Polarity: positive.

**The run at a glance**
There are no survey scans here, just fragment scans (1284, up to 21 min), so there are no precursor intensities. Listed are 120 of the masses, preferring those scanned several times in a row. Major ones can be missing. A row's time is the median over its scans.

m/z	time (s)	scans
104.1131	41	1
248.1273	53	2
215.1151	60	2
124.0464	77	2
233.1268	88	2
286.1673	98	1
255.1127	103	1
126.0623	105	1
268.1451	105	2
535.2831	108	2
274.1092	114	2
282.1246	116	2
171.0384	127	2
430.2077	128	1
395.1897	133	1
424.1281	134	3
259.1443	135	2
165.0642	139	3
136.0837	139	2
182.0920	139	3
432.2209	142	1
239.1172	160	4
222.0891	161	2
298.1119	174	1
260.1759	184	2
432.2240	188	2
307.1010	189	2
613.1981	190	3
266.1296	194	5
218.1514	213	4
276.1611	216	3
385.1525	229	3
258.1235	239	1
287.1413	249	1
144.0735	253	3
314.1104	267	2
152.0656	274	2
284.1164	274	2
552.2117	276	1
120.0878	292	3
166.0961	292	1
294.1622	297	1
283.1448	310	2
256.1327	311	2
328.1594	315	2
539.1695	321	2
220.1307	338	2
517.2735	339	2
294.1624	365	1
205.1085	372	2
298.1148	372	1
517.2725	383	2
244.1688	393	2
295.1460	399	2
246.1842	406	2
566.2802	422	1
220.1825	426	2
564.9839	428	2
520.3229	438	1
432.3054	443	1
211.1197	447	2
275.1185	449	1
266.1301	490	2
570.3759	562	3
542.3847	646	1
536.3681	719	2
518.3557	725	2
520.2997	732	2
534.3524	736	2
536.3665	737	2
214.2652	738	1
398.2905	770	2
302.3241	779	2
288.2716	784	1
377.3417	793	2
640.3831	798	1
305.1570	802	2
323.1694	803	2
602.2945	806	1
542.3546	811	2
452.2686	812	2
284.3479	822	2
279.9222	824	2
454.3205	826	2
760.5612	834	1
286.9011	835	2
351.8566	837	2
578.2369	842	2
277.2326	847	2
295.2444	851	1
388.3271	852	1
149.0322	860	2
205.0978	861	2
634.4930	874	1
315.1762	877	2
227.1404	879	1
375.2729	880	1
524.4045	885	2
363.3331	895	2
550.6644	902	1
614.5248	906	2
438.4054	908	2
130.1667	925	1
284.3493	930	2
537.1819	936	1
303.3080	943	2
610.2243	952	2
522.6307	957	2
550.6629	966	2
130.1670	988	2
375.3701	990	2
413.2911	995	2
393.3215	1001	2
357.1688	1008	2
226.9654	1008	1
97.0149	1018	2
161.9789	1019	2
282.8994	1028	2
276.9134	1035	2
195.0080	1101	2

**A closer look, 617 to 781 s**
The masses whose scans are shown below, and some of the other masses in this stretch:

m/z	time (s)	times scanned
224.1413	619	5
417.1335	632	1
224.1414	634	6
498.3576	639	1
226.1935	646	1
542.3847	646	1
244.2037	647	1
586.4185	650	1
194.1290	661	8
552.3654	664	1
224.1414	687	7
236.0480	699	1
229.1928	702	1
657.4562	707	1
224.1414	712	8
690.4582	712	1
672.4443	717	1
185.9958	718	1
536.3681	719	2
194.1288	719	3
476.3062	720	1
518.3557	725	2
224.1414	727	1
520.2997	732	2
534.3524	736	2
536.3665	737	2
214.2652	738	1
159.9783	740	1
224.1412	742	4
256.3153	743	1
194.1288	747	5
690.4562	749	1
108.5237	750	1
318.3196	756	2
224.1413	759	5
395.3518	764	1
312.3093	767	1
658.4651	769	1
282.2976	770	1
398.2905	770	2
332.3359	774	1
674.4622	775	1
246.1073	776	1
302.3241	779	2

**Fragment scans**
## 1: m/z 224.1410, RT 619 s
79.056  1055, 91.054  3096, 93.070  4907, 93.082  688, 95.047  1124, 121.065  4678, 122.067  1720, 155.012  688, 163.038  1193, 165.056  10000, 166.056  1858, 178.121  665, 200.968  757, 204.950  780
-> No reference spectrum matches. No confident formula. Low-mass fragments fit 79.056 C6H7+.

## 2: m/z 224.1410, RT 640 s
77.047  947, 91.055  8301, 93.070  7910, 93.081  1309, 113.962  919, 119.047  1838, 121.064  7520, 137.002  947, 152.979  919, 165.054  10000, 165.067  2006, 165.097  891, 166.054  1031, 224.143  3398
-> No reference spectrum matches. Tentative formulas, best first: C11H18N3O2+, score 0.37. Neutral losses: C3H9N to 165.067.

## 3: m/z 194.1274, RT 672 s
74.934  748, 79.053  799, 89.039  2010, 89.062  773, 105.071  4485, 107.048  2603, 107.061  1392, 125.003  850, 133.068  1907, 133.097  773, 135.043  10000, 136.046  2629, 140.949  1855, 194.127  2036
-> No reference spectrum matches. No confident formula.

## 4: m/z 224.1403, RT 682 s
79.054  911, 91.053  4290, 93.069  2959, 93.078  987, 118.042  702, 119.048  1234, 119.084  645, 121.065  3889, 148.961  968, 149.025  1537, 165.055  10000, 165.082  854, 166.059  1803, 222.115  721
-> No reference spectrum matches. Tentative formulas, best first: C11H18N3O2+, score 0.23.

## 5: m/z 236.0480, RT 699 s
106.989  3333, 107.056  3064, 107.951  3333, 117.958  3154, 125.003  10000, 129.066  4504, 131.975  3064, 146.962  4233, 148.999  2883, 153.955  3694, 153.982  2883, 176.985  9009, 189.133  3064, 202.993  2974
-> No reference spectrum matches. No confident formula.

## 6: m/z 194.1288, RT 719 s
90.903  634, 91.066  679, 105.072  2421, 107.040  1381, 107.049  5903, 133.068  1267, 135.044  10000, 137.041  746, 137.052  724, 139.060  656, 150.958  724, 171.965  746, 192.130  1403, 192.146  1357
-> Composition C10H16N3O+; not identified further. A better scan would help confirm this.

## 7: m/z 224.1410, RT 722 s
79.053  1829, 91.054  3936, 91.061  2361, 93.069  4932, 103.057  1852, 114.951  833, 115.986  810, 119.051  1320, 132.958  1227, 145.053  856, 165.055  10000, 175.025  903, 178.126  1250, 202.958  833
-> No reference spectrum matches. Tentative formulas, best first: C11H18N3O2+, score 0.66. If right, neutral C11H17N3O2, [M+H]+. Assuming C11H18N3O2+: fragments: 119.051 C8H7O+, 93.069 C7H9+, 91.054 C7H7+, 79.053 C6H7+.

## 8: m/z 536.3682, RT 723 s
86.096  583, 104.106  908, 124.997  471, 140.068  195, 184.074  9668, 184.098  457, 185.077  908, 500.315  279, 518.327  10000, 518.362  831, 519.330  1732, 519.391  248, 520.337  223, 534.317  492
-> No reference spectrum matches. No confident formula. Low-mass fragments fit 104.106 C5H14NO+, 86.096 C5H12N+.

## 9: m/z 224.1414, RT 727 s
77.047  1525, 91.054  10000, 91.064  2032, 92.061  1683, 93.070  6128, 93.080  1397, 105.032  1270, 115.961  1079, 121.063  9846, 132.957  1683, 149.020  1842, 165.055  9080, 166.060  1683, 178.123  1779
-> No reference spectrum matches. Tentative formulas, best first: C11H18N3O2+, score 0.28.

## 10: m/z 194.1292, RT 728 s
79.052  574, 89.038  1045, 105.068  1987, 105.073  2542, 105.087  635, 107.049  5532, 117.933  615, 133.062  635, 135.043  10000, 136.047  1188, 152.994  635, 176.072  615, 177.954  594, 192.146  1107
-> Composition C10H16N3O+; not identified further. A better scan would help confirm this.

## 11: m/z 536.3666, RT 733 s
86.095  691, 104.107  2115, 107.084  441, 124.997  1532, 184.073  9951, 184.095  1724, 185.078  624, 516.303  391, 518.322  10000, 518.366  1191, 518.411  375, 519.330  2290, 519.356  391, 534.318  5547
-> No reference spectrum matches. No confident formula. Low-mass fragments fit 104.107 C5H14NO+, 86.095 C5H12N+. Commonly read as 104.107 (choline), though other structures fit.

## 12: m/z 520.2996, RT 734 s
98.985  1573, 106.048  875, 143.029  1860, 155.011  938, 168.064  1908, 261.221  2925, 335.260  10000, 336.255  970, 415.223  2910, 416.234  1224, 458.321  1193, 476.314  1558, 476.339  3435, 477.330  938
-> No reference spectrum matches. No confident formula. Low-mass fragments fit 106.048 C3H8NO3+.

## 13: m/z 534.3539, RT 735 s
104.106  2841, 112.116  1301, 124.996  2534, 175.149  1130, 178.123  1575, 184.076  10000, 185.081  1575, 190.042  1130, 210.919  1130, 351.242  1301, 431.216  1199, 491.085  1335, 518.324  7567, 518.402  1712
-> Best ion formula, uncertain: C27H53NO7P+. A better scan would help confirm this. Estimated probability 0.69.
Fragment ions:
- 104.106 C5H14NO+
- 175.149 C13H19+
- 178.123 C11H16NO+
- 518.324 C26H49NO7P+

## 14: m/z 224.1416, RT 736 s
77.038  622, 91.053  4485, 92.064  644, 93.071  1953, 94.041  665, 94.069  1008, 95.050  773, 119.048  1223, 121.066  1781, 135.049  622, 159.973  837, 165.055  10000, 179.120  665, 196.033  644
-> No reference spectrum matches. Tentative formulas, best first: C11H18N3O2+, score 0.25. Low-mass fragments fit 93.071 C7H9+.

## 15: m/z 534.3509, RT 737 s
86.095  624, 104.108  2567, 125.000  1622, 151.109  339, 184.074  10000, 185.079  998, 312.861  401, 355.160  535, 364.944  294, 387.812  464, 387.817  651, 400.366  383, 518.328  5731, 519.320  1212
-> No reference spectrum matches. No confident formula. Low-mass fragments fit 104.108 C5H14NO+, 86.095 C5H12N+. Commonly read as 104.108 (choline), though other structures fit.

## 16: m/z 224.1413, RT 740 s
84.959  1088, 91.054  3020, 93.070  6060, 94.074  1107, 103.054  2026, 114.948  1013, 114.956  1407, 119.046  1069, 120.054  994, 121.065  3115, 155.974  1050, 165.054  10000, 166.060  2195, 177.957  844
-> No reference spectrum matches. Tentative formulas, best first: C11H18N3O2+, score 0.24.

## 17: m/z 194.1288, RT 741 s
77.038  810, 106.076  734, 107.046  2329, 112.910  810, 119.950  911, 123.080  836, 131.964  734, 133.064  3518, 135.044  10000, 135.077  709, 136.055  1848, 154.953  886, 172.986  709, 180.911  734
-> Composition C10H16N3O+; not identified further. A better scan would help confirm this.

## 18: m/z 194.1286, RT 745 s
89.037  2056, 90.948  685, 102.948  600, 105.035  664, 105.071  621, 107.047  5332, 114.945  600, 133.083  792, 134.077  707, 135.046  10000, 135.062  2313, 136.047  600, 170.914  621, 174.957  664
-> Composition C10H16N3O+; not identified further. A better scan would help confirm this. Some main peaks are unassigned, so the spectrum may be mixed.

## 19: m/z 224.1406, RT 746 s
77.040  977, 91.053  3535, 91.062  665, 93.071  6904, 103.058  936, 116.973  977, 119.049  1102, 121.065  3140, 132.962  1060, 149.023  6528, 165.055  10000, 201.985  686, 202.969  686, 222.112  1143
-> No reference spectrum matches. No confident formula. Low-mass fragments fit 93.071 C7H9+.

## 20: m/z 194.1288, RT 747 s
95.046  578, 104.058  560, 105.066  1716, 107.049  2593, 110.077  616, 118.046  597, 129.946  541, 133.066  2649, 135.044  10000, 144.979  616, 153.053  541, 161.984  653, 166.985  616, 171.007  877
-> Composition C10H16N3O+; not identified further. A better scan would help confirm this. Some main peaks are unassigned, so the spectrum may be mixed.

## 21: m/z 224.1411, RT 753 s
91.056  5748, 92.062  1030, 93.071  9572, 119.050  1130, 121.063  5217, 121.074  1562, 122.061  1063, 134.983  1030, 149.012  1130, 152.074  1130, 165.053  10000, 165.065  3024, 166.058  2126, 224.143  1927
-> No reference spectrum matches. No confident formula. Neutral losses: C3H9N to 165.065. Low-mass fragments fit 93.071 C7H9+.

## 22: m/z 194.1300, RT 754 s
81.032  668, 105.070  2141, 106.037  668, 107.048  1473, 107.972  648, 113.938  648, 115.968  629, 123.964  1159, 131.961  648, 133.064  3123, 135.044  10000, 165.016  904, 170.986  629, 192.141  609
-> Composition C10H16N3O+; not identified further. A better scan would help confirm this.

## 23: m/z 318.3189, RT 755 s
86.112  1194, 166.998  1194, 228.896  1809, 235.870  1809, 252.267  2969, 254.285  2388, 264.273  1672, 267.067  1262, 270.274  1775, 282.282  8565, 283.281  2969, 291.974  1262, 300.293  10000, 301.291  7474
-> Best ion formula, uncertain: C22H40N+.

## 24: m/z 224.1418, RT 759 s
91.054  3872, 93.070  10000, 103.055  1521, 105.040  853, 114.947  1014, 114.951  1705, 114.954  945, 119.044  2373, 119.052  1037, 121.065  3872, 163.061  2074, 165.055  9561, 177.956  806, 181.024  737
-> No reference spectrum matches. Tentative formulas, best first: C11H18N3O2+, score 0.23.

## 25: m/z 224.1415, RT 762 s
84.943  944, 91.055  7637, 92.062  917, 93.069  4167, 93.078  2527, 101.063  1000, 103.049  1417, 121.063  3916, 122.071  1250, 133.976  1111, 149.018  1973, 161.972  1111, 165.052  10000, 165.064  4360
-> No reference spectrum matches. Tentative formulas, best first: C11H18N3O2+, score 0.30.

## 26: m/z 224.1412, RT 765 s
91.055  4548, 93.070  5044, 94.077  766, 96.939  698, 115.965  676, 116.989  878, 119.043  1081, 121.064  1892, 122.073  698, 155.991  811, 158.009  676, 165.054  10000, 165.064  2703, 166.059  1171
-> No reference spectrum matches. Tentative formulas, best first: C11H18N3O2+, score 0.32. Neutral losses: C3H9N to 165.064.

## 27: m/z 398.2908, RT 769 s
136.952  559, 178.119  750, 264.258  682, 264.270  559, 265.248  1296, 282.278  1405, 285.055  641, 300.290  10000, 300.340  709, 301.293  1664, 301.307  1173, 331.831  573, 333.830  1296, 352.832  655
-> Best ion formula, uncertain: C22H40NO5+. A better scan would help confirm this. Estimated probability 0.81.
Fragment ions:
- 264.270 C18H34N+
- 282.278 C18H36NO+
- 300.290 C18H38NO2+

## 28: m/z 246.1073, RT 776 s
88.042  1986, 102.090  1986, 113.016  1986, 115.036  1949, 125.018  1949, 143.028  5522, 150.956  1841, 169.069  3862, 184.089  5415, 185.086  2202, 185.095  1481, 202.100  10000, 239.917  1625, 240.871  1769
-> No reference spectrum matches. No confident formula.

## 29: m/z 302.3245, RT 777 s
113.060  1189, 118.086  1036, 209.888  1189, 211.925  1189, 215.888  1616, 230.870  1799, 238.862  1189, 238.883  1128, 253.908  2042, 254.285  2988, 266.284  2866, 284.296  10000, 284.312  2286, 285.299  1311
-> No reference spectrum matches. No confident formula. Neutral losses: H2O to 284.312.

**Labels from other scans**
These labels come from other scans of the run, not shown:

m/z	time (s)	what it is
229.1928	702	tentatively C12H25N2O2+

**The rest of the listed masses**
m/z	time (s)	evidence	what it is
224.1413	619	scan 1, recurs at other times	unknown (perhaps background, or a peak's tail)
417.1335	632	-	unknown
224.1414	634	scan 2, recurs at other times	unknown (perhaps background, or a peak's tail)
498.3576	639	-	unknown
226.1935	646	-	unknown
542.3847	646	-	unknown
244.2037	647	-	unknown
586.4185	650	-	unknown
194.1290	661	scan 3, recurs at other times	unknown (perhaps background, or a peak's tail)
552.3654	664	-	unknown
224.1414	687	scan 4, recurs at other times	unknown (perhaps background, or a peak's tail)
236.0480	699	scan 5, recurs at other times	unknown (perhaps background, or a peak's tail)
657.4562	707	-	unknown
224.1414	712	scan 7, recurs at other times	unknown (perhaps background, or a peak's tail)
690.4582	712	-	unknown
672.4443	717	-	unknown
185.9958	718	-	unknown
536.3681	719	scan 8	unknown
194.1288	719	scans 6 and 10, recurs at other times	probably C10H16N3O+ (perhaps background, or a peak's tail)
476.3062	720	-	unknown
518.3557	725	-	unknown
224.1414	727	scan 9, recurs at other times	unknown (perhaps background, or a peak's tail)
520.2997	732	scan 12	unknown
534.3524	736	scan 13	tentatively C27H53NO7P+
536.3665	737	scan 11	unknown
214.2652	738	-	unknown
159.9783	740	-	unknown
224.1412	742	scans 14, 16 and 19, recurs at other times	unknown (perhaps background, or a peak's tail)
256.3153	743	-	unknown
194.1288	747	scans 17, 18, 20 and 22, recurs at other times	probably C10H16N3O+ (perhaps background, or a peak's tail)
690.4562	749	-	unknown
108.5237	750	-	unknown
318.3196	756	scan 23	tentatively C22H40N+
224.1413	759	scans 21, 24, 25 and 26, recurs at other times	unknown (perhaps background, or a peak's tail)
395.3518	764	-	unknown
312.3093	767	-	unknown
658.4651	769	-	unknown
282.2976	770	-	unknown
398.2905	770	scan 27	tentatively C22H40NO5+
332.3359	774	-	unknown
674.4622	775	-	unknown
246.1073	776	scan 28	unknown
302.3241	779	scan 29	unknown